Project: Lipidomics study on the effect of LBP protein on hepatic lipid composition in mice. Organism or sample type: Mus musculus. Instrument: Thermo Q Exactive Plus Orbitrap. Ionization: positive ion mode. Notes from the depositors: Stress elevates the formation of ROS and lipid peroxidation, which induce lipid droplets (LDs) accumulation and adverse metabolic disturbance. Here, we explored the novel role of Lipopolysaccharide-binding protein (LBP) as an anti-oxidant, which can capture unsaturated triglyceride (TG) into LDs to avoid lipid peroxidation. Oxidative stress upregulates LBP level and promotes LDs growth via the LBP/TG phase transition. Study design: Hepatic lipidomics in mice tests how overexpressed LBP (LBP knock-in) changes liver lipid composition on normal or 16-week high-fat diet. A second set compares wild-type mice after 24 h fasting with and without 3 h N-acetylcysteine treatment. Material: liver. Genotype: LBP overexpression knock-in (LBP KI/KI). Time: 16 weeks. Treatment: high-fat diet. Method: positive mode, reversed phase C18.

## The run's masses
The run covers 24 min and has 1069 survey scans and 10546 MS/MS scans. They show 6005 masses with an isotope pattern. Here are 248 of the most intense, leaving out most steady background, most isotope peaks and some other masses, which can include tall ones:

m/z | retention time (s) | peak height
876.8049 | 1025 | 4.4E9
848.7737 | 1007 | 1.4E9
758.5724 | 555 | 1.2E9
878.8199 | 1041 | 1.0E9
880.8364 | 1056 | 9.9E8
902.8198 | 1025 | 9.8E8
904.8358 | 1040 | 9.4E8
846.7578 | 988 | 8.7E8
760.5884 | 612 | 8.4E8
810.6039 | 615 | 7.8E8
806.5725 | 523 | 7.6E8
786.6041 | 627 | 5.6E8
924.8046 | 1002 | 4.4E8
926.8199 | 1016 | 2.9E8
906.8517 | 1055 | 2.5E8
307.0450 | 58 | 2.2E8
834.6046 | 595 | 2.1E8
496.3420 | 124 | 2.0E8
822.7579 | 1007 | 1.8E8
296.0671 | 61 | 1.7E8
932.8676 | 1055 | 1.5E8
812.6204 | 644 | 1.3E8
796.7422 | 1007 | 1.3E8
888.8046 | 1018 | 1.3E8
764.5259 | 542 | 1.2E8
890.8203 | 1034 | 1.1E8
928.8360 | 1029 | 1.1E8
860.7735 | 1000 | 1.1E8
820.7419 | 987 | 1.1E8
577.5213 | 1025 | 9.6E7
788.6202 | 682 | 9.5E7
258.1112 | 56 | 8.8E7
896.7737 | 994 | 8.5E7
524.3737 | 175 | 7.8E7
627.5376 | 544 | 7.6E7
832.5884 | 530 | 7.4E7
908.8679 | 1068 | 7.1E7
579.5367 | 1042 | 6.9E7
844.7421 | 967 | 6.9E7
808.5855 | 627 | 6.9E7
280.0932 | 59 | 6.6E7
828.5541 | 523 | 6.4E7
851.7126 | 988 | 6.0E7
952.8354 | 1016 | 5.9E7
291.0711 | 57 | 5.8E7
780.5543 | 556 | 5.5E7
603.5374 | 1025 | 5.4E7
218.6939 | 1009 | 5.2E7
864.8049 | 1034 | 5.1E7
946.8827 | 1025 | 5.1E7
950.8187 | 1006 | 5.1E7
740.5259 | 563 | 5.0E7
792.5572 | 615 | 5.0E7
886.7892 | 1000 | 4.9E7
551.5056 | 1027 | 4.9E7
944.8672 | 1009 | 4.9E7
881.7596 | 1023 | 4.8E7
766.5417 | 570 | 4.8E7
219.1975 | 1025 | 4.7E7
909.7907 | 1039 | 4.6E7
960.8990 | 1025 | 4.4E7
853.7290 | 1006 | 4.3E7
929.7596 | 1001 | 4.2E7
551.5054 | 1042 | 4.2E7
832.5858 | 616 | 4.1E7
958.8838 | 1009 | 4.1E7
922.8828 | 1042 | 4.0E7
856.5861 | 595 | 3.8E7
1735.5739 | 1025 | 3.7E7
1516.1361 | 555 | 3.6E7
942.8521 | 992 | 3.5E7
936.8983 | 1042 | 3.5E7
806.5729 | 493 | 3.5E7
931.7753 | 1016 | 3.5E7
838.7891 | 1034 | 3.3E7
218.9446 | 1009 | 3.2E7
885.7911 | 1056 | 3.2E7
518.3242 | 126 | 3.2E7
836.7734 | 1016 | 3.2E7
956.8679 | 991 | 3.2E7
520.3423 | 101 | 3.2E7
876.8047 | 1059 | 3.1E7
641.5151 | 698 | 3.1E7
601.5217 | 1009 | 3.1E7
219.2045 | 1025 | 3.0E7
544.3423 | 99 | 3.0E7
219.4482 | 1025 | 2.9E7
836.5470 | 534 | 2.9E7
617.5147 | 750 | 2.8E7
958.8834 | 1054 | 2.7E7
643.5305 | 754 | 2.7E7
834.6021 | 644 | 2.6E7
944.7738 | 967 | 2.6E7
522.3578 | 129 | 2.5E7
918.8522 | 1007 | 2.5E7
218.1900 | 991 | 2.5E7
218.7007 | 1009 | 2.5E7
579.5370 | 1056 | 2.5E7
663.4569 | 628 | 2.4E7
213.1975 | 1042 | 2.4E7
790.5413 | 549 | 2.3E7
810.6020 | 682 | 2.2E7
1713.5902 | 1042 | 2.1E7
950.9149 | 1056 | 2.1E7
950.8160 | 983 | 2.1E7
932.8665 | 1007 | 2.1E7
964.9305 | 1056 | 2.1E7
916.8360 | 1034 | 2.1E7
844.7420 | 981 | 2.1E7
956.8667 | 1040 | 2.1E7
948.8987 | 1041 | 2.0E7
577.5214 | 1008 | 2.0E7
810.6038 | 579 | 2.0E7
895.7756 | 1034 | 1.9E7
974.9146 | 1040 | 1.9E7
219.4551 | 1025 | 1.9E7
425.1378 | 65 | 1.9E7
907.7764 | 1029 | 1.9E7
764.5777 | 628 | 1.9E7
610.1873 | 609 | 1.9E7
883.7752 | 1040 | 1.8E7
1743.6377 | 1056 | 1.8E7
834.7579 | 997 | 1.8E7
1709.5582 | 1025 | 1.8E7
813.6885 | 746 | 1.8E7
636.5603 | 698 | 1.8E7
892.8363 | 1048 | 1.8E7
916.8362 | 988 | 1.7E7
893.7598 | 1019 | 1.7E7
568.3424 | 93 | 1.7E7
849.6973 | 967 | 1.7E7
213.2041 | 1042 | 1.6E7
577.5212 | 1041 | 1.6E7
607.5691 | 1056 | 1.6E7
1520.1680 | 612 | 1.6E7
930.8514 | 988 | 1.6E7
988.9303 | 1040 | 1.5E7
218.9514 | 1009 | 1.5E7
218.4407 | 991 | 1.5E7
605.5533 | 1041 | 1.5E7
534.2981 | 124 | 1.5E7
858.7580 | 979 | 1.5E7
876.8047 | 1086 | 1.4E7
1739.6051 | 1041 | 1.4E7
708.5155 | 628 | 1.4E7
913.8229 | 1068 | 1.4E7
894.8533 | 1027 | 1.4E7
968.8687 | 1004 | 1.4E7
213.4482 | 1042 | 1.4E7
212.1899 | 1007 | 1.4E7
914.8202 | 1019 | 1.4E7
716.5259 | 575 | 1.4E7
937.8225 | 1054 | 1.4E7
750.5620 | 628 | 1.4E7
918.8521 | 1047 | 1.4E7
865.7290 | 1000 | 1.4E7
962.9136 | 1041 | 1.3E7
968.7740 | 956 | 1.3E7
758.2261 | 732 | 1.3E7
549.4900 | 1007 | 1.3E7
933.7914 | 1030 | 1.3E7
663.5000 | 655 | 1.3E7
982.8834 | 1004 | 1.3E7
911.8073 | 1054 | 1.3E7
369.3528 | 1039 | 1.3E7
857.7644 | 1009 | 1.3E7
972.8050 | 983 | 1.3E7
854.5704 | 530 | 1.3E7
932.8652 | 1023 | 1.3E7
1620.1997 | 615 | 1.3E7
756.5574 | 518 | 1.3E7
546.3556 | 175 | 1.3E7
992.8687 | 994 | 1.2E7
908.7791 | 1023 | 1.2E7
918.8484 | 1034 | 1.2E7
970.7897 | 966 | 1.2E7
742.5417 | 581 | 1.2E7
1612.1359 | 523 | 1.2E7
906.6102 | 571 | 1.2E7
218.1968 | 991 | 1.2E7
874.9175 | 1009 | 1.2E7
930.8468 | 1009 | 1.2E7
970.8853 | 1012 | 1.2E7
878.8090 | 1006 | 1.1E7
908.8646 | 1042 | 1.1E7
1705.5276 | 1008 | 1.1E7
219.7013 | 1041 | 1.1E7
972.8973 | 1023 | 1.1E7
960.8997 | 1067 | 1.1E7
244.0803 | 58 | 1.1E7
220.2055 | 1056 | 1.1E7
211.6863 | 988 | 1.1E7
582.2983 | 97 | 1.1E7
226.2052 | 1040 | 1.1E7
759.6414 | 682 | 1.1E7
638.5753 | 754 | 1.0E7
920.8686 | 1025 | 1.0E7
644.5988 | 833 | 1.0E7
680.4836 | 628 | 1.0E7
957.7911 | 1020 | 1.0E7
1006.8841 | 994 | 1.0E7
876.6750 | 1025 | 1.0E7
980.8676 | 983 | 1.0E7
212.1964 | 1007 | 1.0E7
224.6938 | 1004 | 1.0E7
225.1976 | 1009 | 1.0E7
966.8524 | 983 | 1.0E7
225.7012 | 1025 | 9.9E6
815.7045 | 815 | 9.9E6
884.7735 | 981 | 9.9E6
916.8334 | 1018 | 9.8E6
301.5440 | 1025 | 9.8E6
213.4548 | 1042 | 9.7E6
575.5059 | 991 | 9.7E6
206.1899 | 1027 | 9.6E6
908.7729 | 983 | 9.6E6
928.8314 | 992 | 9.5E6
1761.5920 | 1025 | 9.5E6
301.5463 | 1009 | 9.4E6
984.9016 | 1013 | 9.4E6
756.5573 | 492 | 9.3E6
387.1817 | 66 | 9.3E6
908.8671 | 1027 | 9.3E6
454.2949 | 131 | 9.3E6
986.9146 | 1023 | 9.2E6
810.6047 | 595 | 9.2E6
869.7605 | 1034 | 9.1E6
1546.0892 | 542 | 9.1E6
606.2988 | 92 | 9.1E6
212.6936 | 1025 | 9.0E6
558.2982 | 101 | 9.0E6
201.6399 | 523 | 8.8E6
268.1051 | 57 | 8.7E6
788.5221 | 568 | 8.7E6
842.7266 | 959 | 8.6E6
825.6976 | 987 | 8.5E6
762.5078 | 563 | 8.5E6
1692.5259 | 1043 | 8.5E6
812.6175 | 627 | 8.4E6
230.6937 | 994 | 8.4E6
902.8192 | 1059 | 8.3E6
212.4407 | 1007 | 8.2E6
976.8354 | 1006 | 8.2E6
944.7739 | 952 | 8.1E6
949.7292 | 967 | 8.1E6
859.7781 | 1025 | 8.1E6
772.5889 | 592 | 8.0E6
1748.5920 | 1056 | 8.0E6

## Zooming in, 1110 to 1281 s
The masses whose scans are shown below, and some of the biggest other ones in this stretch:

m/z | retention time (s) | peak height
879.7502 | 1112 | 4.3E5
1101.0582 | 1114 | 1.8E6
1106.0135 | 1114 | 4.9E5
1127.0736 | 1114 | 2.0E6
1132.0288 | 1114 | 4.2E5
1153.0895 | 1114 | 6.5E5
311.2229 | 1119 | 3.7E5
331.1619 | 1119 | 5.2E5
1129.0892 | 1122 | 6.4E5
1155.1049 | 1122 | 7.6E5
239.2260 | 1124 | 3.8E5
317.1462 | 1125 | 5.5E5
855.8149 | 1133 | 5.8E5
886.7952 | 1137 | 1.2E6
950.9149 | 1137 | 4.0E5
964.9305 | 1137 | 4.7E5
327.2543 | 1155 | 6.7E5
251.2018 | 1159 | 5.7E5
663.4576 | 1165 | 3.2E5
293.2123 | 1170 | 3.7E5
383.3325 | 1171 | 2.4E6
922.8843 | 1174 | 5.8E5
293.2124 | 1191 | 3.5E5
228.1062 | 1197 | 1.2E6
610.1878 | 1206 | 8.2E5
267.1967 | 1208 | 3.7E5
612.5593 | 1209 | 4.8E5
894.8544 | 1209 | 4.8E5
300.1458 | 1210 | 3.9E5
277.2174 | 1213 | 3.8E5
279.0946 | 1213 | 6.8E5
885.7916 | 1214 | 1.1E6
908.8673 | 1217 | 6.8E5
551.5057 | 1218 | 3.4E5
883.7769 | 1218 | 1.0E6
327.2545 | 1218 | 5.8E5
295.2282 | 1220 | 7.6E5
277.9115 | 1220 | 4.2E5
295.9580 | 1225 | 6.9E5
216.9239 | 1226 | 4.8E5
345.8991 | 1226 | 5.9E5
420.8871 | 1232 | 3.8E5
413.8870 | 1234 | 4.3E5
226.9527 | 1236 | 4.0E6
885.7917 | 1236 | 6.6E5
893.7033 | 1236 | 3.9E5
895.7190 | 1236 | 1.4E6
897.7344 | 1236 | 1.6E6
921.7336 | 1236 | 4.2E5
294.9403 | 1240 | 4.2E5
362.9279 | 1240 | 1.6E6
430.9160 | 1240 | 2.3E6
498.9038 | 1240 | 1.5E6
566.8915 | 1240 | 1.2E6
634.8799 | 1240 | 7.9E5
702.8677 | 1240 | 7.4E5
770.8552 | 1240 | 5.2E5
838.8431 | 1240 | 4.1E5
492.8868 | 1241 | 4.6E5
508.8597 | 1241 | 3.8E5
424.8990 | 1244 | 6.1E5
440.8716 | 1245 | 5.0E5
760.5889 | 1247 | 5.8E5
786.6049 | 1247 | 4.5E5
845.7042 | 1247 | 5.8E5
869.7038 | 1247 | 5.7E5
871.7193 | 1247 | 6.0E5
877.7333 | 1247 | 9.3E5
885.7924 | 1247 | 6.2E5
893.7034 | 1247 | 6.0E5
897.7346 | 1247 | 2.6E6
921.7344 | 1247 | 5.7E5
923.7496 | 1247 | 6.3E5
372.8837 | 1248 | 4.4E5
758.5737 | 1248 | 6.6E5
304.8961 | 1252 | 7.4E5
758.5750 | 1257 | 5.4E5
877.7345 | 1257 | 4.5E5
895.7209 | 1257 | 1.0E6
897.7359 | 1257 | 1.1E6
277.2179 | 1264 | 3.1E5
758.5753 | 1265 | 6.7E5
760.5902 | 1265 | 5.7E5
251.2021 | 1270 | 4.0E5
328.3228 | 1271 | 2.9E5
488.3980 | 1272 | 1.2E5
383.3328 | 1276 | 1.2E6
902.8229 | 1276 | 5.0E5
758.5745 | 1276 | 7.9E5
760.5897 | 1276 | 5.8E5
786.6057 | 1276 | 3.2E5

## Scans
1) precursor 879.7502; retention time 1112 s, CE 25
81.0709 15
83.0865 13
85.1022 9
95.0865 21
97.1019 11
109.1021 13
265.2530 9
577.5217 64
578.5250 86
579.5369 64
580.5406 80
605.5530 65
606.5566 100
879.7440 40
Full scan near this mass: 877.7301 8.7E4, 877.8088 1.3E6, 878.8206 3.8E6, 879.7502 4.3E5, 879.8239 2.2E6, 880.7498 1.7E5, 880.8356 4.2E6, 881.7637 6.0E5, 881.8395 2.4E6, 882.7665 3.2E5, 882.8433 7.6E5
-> By mass alone: 109.1021 C8H13+, 97.1019 C7H13+, 95.0865 C7H11+, 85.1022 C6H13+, 83.0865 C6H11+, 81.0709 C6H9+. No formula scored well. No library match. The spectrum may be mixed.

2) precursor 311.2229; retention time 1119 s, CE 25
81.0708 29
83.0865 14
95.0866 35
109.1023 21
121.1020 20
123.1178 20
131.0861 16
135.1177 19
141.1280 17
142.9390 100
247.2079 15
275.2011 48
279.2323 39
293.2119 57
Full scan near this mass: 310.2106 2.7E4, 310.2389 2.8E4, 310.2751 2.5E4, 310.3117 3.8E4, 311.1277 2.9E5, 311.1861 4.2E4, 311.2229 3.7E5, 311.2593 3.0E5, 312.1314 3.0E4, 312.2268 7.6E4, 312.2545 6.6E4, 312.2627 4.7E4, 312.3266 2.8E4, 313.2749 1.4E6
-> Ion formula C18H31O4+; adduct and structure open. The spectrum may be mixed.
Peak formulas, by exact mass:
  247.2079 = C17H27O+ (CH2O2 + H2O lost)
  141.1280 = C9H17O+ (C9H14O3 lost)
  135.1177 = C10H15+ (C8H16O4 lost)
  131.0861 = C10H11+
  123.1178 = C9H15+ (C9H16O4 lost)
  121.1020 = C9H13+ (C9H18O4 lost)
  109.1023 = C8H13+
  95.0866 = C7H11+
  83.0865 = C6H11+
  81.0708 = C6H9+

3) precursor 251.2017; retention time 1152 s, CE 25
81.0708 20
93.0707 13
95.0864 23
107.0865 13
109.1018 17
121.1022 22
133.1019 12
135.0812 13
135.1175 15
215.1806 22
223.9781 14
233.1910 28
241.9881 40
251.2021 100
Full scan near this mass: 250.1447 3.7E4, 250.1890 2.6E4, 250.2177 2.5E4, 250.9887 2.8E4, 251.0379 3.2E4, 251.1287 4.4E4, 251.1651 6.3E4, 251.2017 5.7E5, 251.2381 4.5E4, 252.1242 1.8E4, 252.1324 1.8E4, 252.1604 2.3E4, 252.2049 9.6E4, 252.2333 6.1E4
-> Ion formula C16H27O2+; adduct and structure open.
Peak formulas, by exact mass:
  251.2021 = precursor
  233.1910 = C16H25O+ (H2O lost)
  215.1806 = C16H23+ (2 H2O lost)
  135.1175 = C10H15+ (C6H12O2 lost)
  135.0812 = C9H11O+ (C7H16O lost)
  133.1019 = C10H13+ (C6H14O2 lost)
  121.1022 = C9H13+ (C7H14O2 lost)
  109.1018 = C8H13+ (C8H14O2 lost)
  107.0865 = C8H11+ (C8H16O2 lost)
  95.0864 = C7H11+ (C9H16O2 lost)
  93.0707 = C7H9+ (C9H18O2 lost)
  81.0708 = C6H9+ (C10H18O2 lost)

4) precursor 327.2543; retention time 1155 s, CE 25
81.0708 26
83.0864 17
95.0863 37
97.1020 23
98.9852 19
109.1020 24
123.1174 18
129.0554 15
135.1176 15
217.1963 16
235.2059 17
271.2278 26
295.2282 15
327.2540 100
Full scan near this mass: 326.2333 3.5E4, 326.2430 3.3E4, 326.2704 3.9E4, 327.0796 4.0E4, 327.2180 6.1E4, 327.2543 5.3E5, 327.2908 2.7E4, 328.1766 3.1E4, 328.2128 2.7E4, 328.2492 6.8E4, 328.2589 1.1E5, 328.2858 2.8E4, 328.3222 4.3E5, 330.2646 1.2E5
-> Ion formula C19H35O4+; adduct and structure open. This scan alone may not settle the call.
Peak formulas, by exact mass:
  327.2540 = precursor
  295.2282 = C18H31O3+ (CH4O lost)
  217.1963 = C16H25+
  135.1176 = C10H15+ (C9H20O4 lost)
  129.0554 = C6H9O3+ (C13H26O lost)
  123.1174 = C9H15+
  109.1020 = C8H13+
  97.1020 = C7H13+
  95.0863 = C7H11+
  83.0864 = C6H11+
  81.0708 = C6H9+

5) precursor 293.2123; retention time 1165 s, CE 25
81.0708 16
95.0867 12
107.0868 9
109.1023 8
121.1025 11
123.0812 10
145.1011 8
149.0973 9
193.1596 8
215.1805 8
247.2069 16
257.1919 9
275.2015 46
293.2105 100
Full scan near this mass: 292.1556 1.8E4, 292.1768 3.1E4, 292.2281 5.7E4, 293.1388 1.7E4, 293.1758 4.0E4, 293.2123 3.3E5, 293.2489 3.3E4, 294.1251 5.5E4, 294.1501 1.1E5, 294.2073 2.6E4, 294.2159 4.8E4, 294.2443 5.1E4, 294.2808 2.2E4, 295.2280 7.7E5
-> Mass differences fit H2O to 275.2015, 2 H2O to 257.1919, CH2O2 to 247.2069. By mass alone: 149.0973 C10H13O+, 123.0812 C8H11O+, 121.1025 C9H13+, 109.1023 C8H13+, 107.0868 C8H11+, 95.0867 C7H11+, 81.0708 C6H9+. No formula scored well. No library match.

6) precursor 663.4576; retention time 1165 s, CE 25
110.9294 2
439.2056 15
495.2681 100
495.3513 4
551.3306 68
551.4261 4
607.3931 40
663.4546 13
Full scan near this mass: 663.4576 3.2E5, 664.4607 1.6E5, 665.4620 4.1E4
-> [M+H]+ of C42H63O4P; best candidate, uncertain: Tris(2,4-di-tert-butylphenyl)phosphate, CC(C)(C)c1ccc(OP(=O)(Oc2ccc(C(C)(C)C)cc2C(C)(C)C)Oc2ccc(C(C)(C)C)cc2C(C)(C)C)c(C(C)(C)C)c1. Likely class: Organic phosphoric acids and derivatives.
Peak formulas, by exact mass:
  663.4546 = precursor
  495.2681 = C30H40O4P+ (C12H24 lost)
  439.2056 = C26H32O4P+
Chance of each structure for C42H63O4P [M+H]+:
  Tris(2,4-di-tert-butylphenyl)phosphate, CC(C)(C)c1ccc(OP(=O)(Oc2ccc(C(C)(C)C)cc2C(C)(C)C)Oc2ccc(C(C)(C)C)cc2C(C)(C)C)c(C(C)(C)C)c1 (0.54)
  tris(3,5-ditert-butylphenyl) phosphate, CC(C)(C)c1cc(OP(=O)(Oc2cc(C(C)(C)C)cc(C(C)(C)C)c2)Oc2cc(C(C)(C)C)cc(C(C)(C)C)c2)cc(C(C)(C)C)c1 (0.04)
  something else (0.42)

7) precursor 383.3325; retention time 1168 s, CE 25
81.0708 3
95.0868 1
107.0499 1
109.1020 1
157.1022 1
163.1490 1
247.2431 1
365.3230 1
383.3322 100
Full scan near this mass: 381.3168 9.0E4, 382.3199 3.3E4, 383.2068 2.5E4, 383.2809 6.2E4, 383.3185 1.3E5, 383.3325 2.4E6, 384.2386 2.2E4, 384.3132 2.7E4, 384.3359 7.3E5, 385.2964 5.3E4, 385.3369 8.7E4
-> [M+H]+ of C27H42O; best candidate, uncertain: 3,5-cholestadien-7-one, CC(C)CCCC(C)C1CCC2C3C(=O)C=C4C=CCCC4(C)C3CCC12C. Likely class: Steroids and steroid derivatives.
Peak formulas, by exact mass:
  383.3322 = precursor
  365.3230 = C27H41+ (H2O lost)
  247.2431 = C18H31+ (C9H12O lost)
  163.1490 = C12H19+
  157.1022 = C12H13+
  109.1020 = C8H13+
  107.0499 = C7H7O+
  95.0868 = C7H11+
  81.0708 = C6H9+
Chance of each structure:
  3,5-cholestadien-7-one, CC(C)CCCC(C)C1CCC2C3C(=O)C=C4C=CCCC4(C)C3CCC12C as [M+H]+ (0.51)
  CC(C)CCCC(C)C1CCC2C3=CC=C4CC(=O)CCC4(C)C3CCC21C as [M+H]+ (0.13)
  7-Oxocholesterol, CC(C)CCCC(C)C1CCC2C3C(=O)C=C4CC(O)CCC4(C)C3CCC12C as [M+H-H2O]+ (0.04)
  CC(C)CCCC(C)C1CCC2C3C(C=O)=C4C=CCCC4(C)C3CCC12C as [M+H]+ (0.04)
  something else (0.28)

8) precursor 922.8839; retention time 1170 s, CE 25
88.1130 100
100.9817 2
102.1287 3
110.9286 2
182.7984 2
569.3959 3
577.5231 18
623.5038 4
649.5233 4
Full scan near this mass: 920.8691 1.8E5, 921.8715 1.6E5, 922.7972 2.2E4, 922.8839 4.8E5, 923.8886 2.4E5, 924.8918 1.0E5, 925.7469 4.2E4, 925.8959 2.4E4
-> Ion formula C58H116NO6+; adduct and structure open. Likely class: Glycerolipids. This scan alone may not settle the call.

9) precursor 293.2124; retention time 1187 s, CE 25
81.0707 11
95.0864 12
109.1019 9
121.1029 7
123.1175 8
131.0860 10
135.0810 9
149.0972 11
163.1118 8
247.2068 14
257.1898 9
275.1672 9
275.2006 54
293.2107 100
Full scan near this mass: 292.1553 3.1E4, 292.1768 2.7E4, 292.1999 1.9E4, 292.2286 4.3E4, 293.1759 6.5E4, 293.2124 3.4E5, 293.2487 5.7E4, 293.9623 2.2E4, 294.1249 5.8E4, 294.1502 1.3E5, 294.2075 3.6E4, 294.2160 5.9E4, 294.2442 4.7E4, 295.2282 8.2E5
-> Mass differences fit CH2O2 to 247.2068. By mass alone: 149.0972 C10H13O+, 131.0860 C10H11+, 123.1175 C9H15+, 109.1019 C8H13+, 95.0864 C7H11+, 81.0707 C6H9+. No formula scored well. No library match.

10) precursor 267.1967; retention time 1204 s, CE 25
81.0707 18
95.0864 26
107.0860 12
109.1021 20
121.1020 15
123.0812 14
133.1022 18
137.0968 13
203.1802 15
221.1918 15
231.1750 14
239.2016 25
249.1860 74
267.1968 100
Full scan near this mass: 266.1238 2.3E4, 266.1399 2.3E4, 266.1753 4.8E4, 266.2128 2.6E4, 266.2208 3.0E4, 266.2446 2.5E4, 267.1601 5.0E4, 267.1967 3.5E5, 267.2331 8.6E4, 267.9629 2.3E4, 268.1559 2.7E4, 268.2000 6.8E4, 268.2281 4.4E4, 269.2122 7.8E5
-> Ion formula C16H27O3+; adduct and structure open.
Peak formulas, by exact mass:
  267.1968 = precursor
  221.1918 = C15H25O+ (CH2O2 lost)
  203.1802 = C15H23+ (CH2O2 + H2O lost)
  137.0968 = C9H13O+ (C7H14O2 lost)
  133.1022 = C10H13+ (C6H14O3 lost)
  123.0812 = C8H11O+ (C8H16O2 lost)
  121.1020 = C9H13+ (C7H14O3 lost)
  109.1021 = C8H13+ (C8H14O3 lost)
  107.0860 = C8H11+ (C8H16O3 lost)
  95.0864 = C7H11+ (C9H16O3 lost)
  81.0707 = C6H9+ (C10H18O3 lost)

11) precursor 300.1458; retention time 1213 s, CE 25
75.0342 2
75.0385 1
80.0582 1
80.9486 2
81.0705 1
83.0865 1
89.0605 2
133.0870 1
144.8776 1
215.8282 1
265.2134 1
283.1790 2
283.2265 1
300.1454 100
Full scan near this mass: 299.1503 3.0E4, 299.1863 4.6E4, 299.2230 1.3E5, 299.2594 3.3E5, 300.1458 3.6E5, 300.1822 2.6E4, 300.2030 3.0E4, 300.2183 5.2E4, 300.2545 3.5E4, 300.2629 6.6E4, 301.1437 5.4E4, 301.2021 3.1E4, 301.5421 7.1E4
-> Best ion formula, uncertain: C14H22NO6+. This spectrum alone may not be enough to confirm it.

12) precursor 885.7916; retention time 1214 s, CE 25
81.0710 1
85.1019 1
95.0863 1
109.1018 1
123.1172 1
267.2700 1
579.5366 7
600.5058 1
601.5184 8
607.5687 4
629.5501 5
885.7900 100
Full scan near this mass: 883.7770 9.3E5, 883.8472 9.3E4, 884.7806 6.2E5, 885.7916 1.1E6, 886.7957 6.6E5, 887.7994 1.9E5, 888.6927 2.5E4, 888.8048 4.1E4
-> By mass alone: 123.1172 C9H15+, 109.1018 C8H13+, 95.0863 C7H11+, 85.1019 C6H13+, 81.0710 C6H9+. No formula scored well. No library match.

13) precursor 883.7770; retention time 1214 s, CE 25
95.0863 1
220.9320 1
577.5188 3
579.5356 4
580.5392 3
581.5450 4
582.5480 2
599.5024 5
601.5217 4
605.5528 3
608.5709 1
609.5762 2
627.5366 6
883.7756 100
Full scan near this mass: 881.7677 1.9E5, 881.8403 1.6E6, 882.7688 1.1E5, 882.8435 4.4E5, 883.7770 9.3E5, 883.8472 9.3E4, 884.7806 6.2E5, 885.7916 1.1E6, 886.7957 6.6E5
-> Ion C55H104NaO6+, likely [M+Na]+ of C55H104O6; structure open.
Peak formulas, by exact mass:
  883.7756 = precursor
  627.5366 = C39H72NaO4+
  605.5528 = C37H74NaO4+
  579.5356 = C35H72NaO4+
  95.0863 = C7H11+

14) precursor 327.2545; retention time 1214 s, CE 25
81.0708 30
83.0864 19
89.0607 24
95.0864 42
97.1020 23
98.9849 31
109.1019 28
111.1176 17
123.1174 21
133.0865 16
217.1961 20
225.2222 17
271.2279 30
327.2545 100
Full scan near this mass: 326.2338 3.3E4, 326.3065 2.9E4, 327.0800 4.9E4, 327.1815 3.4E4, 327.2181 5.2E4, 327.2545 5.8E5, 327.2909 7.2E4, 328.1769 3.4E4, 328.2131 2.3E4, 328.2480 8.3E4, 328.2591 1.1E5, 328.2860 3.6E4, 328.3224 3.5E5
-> Ion formula C19H35O4+; adduct and structure open. This scan alone may not settle the call.
Peak formulas, by exact mass:
  327.2545 = precursor
  225.2222 = C15H29O+ (C4H6O3 lost)
  217.1961 = C16H25+
  123.1174 = C9H15+
  111.1176 = C8H15+
  109.1019 = C8H13+
  97.1020 = C7H13+
  95.0864 = C7H11+
  83.0864 = C6H11+
  81.0708 = C6H9+

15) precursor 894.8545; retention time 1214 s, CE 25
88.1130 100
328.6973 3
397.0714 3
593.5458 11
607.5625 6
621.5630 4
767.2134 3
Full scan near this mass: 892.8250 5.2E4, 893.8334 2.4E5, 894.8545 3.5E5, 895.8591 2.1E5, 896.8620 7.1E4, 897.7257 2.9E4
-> Ion formula C56H112NO6+; adduct and structure open. Likely class: Glycerolipids. This scan alone may not settle the call.

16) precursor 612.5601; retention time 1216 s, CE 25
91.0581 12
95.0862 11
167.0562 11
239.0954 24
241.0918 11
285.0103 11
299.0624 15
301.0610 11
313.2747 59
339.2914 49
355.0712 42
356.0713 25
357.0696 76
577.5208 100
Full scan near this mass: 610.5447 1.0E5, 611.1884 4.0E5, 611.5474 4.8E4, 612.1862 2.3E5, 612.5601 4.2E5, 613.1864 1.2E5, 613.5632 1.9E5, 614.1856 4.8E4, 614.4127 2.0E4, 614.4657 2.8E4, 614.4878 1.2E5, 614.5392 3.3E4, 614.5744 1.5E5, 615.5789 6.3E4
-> Ion formula C37H74NO5+; adduct and structure open.

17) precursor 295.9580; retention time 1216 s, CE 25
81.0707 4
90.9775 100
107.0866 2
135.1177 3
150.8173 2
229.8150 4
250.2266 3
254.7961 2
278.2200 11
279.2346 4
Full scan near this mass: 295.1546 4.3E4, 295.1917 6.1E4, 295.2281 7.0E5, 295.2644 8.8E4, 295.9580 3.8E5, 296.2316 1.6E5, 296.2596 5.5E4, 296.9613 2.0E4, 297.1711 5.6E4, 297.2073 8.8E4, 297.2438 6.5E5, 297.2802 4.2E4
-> Likely inorganic or metal-containing ion.

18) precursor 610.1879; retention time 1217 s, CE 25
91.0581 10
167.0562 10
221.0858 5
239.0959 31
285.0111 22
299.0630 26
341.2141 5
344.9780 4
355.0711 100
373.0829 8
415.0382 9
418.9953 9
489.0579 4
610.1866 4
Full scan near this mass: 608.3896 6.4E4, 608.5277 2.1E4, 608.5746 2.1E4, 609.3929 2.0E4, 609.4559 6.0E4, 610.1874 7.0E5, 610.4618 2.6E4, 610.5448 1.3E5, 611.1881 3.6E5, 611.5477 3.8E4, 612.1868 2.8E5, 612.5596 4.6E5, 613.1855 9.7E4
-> Likely siloxane background ion.

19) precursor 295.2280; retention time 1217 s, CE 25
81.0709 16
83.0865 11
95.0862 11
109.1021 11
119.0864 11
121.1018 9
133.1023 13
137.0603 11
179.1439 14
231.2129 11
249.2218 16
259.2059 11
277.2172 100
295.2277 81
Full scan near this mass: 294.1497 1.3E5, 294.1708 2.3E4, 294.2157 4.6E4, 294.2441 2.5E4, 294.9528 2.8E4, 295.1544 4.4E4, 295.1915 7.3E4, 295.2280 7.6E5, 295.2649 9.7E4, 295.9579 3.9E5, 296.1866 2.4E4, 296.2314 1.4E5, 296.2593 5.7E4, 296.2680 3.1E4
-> Ion C18H31O3+, likely [M+H]+ of C18H30O3; structure open.

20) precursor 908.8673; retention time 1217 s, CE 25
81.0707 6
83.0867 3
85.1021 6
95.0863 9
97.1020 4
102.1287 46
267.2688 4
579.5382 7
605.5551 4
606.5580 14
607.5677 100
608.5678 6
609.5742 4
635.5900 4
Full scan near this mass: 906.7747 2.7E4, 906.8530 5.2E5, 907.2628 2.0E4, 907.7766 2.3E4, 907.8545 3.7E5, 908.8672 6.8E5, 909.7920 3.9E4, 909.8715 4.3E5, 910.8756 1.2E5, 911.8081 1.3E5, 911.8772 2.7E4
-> Ion formula C57H114NO6+; adduct and structure open.

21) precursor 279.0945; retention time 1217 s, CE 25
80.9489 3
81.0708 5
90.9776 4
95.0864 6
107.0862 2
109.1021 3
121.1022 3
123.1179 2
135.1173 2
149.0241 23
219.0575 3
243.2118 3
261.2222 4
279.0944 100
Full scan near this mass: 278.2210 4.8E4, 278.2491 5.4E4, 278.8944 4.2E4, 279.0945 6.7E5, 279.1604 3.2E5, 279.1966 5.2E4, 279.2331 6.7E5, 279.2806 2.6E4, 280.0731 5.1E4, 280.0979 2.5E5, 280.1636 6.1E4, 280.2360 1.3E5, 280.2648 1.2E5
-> Best ion formula, uncertain: C18H16OP+. The spectrum may be mixed.

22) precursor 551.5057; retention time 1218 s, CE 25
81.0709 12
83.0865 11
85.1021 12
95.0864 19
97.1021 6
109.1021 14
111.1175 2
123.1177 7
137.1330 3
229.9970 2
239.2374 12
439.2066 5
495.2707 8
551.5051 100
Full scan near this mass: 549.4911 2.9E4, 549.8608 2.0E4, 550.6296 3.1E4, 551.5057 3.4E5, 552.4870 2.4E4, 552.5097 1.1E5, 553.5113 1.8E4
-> Ion formula C35H67O4+; adduct and structure open. Likely class: Glycerolipids.
Peak formulas, by exact mass:
  551.5051 = precursor
  137.1330 = C10H17+
  123.1177 = C9H15+
  111.1175 = C8H15+
  109.1021 = C8H13+
  97.1021 = C7H13+
  95.0864 = C7H11+
  85.1021 = C6H13+
  83.0865 = C6H11+
  81.0709 = C6H9+

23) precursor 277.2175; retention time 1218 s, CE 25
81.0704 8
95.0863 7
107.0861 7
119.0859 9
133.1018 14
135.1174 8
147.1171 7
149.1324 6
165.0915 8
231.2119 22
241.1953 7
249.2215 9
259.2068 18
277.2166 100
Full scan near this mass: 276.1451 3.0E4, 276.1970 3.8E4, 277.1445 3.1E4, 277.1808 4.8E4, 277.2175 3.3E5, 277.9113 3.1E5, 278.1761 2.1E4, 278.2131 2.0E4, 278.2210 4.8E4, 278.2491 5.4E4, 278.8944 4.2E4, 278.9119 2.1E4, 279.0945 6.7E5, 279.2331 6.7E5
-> Mass differences fit H2O to 259.2068, CH2O2 to 231.2119. By mass alone: 135.1174 C10H15+, 133.1018 C10H13+, 119.0859 C9H11+, 107.0861 C8H11+, 95.0863 C7H11+, 81.0704 C6H9+. No formula scored well. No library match.

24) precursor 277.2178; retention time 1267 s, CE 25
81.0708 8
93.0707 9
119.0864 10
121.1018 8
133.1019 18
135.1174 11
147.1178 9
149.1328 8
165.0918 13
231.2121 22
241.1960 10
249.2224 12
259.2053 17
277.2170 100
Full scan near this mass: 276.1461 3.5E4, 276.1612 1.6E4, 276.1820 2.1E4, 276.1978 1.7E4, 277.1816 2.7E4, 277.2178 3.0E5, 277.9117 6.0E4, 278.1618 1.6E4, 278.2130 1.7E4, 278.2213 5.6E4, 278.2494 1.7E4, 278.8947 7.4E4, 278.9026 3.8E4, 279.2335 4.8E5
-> Ion formula C18H29O2+; adduct and structure open.
Peak formulas, by exact mass:
  277.2170 = precursor
  249.2224 = C17H29O+ (CO lost)
  231.2121 = C17H27+ (CH2O2 lost)
  165.0918 = C10H13O2+ (C8H16 lost)
  149.1328 = C11H17+ (C7H12O2 lost)
  147.1178 = C11H15+ (C7H14O2 lost)
  135.1174 = C10H15+ (C8H14O2 lost)
  133.1019 = C10H13+ (C8H16O2 lost)
  121.1018 = C9H13+ (C9H16O2 lost)
  119.0864 = C9H11+ (C9H18O2 lost)
  93.0707 = C7H9+ (C11H20O2 lost)
  81.0708 = C6H9+ (C12H20O2 lost)

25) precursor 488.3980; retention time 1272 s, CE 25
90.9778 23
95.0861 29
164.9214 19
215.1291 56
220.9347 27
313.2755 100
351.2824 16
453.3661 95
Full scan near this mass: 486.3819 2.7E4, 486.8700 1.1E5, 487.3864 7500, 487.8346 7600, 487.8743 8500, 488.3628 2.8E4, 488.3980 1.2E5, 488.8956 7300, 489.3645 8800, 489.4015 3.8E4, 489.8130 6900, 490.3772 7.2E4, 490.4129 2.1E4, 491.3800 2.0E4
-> Best ion formula, uncertain: C27H54NO6+.
Peak formulas, by exact mass:
  313.2755 = C19H37O3+ (C8H17NO3 lost)
  215.1291 = C11H19O4+
  95.0861 = C7H11+

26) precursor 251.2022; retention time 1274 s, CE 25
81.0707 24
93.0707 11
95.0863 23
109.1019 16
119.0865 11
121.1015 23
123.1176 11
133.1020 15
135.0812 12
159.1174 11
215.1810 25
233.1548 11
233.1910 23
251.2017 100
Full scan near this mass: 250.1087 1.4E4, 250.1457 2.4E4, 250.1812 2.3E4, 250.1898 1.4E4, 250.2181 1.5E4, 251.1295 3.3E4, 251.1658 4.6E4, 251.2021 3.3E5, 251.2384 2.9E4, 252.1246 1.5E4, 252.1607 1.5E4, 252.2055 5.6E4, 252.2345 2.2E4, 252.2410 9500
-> Ion formula C16H27O2+; adduct and structure open.
Peak formulas, by exact mass:
  251.2017 = precursor
  233.1910 = C16H25O+ (H2O lost)
  215.1810 = C16H23+ (2 H2O lost)
  135.0812 = C9H11O+ (C7H16O lost)
  133.1020 = C10H13+ (C6H14O2 lost)
  123.1176 = C9H15+ (C7H12O2 lost)
  121.1015 = C9H13+ (C7H14O2 lost)
  119.0865 = C9H11+ (C7H16O2 lost)
  109.1019 = C8H13+ (C8H14O2 lost)
  95.0863 = C7H11+ (C9H16O2 lost)
  93.0707 = C7H9+ (C9H18O2 lost)
  81.0707 = C6H9+ (C10H18O2 lost)

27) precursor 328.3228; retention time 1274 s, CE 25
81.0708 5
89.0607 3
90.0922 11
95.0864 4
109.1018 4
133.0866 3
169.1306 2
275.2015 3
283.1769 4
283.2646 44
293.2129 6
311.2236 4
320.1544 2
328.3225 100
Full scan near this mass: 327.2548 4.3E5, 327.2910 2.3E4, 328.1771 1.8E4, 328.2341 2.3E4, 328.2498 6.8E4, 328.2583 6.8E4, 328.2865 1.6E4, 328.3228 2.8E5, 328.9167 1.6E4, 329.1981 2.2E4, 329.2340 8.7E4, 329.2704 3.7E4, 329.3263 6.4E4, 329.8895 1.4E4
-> Ion formula C20H42NO2+; adduct and structure open.
Peak formulas, by exact mass:
  328.3225 = precursor
  283.2646 = C18H35O2+ (C2H7N lost)
  109.1018 = C8H13+
  95.0864 = C7H11+
  90.0922 = C4H12NO+
  81.0708 = C6H9+
Chance of each structure for C20H41NO2 [M+H]+:
  2-(dimethylamino)ethyl hexadecanoate, CCCCCCCCCCCCCCCC(=O)OCCN(C)C (0.25)
  1-(dimethylamino)ethyl hexadecanoate, CCCCCCCCCCCCCCCC(=O)OC(C)N(C)C (0.07)
  N-ethyl-N-(2-hydroxyethyl)hexadecanamide, CCCCCCCCCCCCCCCC(=O)N(CC)CCO (0.06)
  something else (0.62)

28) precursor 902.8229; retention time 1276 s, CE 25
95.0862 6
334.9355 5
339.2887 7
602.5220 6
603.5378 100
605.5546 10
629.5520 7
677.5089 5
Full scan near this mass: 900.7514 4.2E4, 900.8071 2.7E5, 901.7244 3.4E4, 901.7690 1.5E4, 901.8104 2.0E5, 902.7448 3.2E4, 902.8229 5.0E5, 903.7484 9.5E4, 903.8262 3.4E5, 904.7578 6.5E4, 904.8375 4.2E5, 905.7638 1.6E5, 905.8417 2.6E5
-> Level 3: TG 54:3 | C57H104O6 | [M+NH4]+. Only the total of carbons and double bonds is known.
Peak formulas, by exact mass:
  605.5546 = C39H73O4+
  603.5378 = C39H71O4+
  95.0862 = C7H11+

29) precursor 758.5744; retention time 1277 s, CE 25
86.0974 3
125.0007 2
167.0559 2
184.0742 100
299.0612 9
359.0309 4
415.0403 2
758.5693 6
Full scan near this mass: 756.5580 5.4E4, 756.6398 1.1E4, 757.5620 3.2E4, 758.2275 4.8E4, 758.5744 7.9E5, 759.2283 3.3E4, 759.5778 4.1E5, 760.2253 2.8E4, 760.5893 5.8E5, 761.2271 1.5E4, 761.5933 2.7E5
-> Level 3: PC 34:2 | C42H80NO8P | [M+H]+.
Peak formulas, by exact mass:
  758.5693 = precursor
  184.0742 = C5H15NO4P+

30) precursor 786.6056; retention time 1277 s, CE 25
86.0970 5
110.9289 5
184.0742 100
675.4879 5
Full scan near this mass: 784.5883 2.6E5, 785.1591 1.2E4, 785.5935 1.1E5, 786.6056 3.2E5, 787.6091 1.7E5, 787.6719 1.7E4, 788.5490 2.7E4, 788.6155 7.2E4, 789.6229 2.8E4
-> Ion formula C44H85NO8P+; adduct and structure open. Likely class: Glycerophospholipids.
Peak formulas, by exact mass:
  184.0742 = C5H15NO4P+
  86.0970 = C5H12N+

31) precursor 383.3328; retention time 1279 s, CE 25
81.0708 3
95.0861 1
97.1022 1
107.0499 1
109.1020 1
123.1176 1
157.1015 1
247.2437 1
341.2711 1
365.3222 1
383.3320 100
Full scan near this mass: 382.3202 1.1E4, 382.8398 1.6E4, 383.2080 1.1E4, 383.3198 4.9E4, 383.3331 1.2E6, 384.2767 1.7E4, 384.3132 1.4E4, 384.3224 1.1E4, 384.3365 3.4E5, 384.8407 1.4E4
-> Ion formula C27H43O+; adduct and structure open.
Peak formulas, by exact mass:
  383.3320 = precursor
  365.3222 = C27H41+ (H2O lost)
  247.2437 = C18H31+ (C9H12O lost)
  157.1015 = C12H13+
  123.1176 = C9H15+
  109.1020 = C8H13+
  107.0499 = C7H7O+
  97.1022 = C7H13+
  95.0861 = C7H11+
  81.0708 = C6H9+

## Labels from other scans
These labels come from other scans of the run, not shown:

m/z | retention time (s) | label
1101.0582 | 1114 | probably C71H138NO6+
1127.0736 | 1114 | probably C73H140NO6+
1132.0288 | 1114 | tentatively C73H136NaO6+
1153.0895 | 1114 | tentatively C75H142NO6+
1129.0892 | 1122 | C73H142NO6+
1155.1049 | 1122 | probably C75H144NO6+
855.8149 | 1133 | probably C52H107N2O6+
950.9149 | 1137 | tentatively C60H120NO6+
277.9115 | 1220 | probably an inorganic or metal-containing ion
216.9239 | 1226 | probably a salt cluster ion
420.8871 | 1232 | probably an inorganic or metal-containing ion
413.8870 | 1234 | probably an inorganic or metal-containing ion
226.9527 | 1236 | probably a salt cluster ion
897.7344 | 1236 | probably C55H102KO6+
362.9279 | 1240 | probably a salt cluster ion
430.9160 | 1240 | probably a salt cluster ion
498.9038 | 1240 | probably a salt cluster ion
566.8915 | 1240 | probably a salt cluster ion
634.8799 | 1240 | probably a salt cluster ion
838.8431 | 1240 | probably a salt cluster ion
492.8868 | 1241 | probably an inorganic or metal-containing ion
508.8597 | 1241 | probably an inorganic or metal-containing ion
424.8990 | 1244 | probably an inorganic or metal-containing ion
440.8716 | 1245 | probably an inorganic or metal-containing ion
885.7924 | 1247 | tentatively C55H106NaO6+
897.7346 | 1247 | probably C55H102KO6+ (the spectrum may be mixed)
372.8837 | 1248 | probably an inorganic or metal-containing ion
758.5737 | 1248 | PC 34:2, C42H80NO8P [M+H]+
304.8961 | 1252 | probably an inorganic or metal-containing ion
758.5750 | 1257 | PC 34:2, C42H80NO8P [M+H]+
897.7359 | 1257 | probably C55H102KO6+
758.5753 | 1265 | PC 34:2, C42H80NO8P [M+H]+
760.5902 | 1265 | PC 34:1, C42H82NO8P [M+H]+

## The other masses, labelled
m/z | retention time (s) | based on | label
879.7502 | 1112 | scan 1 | unknown
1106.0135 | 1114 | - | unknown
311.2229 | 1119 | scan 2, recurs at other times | C18H31O4+ (the spectrum may be mixed) (perhaps background, or a peak's tail)
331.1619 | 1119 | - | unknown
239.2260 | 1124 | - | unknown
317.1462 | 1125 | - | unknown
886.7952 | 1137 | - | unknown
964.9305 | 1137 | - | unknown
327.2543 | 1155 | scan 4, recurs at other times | probably C19H35O4+ (perhaps background, or a peak's tail)
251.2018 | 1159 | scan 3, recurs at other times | C16H27O2+ (perhaps background, or a peak's tail)
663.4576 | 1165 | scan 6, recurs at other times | tentatively Tris(2,4-di-tert-butylphenyl)phosphate, C42H63O4P [M+H]+, usually a lab contaminant (perhaps background, or a peak's tail)
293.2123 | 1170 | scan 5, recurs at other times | unknown (perhaps background, or a peak's tail)
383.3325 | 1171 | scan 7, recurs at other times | tentatively 3,5-cholestadien-7-one, C27H42O [M+H]+ (perhaps background, or a peak's tail)
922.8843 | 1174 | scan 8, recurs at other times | probably C58H116NO6+ (perhaps background, or a peak's tail)
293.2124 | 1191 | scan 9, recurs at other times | unknown (perhaps background, or a peak's tail)
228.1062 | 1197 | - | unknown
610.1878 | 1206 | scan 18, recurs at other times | probably a siloxane background ion (perhaps background, or a peak's tail)
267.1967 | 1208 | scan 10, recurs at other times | C16H27O3+ (perhaps background, or a peak's tail)
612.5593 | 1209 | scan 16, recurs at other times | probably C37H74NO5+ (perhaps background, or a peak's tail)
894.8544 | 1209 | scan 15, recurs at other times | probably C56H112NO6+ (perhaps background, or a peak's tail)
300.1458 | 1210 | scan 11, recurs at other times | tentatively C14H22NO6+ (perhaps background, or a peak's tail)
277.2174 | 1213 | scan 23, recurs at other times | unknown (perhaps background, or a peak's tail)
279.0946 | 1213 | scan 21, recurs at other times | tentatively C18H16OP+ (the spectrum may be mixed) (perhaps background, or a peak's tail)
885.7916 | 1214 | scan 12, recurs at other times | unknown (perhaps background, or a peak's tail)
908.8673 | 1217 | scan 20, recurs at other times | probably C57H114NO6+ (perhaps background, or a peak's tail)
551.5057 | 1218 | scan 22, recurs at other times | C35H67O4+ (perhaps background, or a peak's tail)
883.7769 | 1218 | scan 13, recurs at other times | probably C55H104O6 [M+Na]+ (perhaps background, or a peak's tail)
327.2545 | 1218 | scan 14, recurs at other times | probably C19H35O4+ (perhaps background, or a peak's tail)
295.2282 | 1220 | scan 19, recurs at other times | probably C18H30O3 [M+H]+ (perhaps background, or a peak's tail)
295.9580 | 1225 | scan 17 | probably an inorganic or metal-containing ion
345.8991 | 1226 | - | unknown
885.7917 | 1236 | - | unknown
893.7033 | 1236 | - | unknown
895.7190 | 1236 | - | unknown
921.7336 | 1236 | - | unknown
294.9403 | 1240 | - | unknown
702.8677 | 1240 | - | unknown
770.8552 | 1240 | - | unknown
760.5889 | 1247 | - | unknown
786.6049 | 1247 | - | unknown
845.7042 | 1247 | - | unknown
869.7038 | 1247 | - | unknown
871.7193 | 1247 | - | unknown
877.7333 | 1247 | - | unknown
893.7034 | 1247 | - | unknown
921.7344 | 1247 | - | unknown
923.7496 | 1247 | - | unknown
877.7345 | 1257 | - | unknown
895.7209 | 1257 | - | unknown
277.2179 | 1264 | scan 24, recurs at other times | C18H29O2+ (perhaps background, or a peak's tail)
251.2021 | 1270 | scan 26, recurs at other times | C16H27O2+ (perhaps background, or a peak's tail)
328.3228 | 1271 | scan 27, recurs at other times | C20H42NO2+ (perhaps background, or a peak's tail)
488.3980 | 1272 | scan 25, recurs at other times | tentatively C27H54NO6+ (perhaps background, or a peak's tail)
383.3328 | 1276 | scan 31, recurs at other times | C27H43O+ (perhaps background, or a peak's tail)
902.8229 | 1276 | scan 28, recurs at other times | TG 54:3, C57H104O6 [M+NH4]+ (perhaps background, or a peak's tail)
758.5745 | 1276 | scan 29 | PC 34:2, C42H80NO8P [M+H]+
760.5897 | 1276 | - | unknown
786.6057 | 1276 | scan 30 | C44H85NO8P+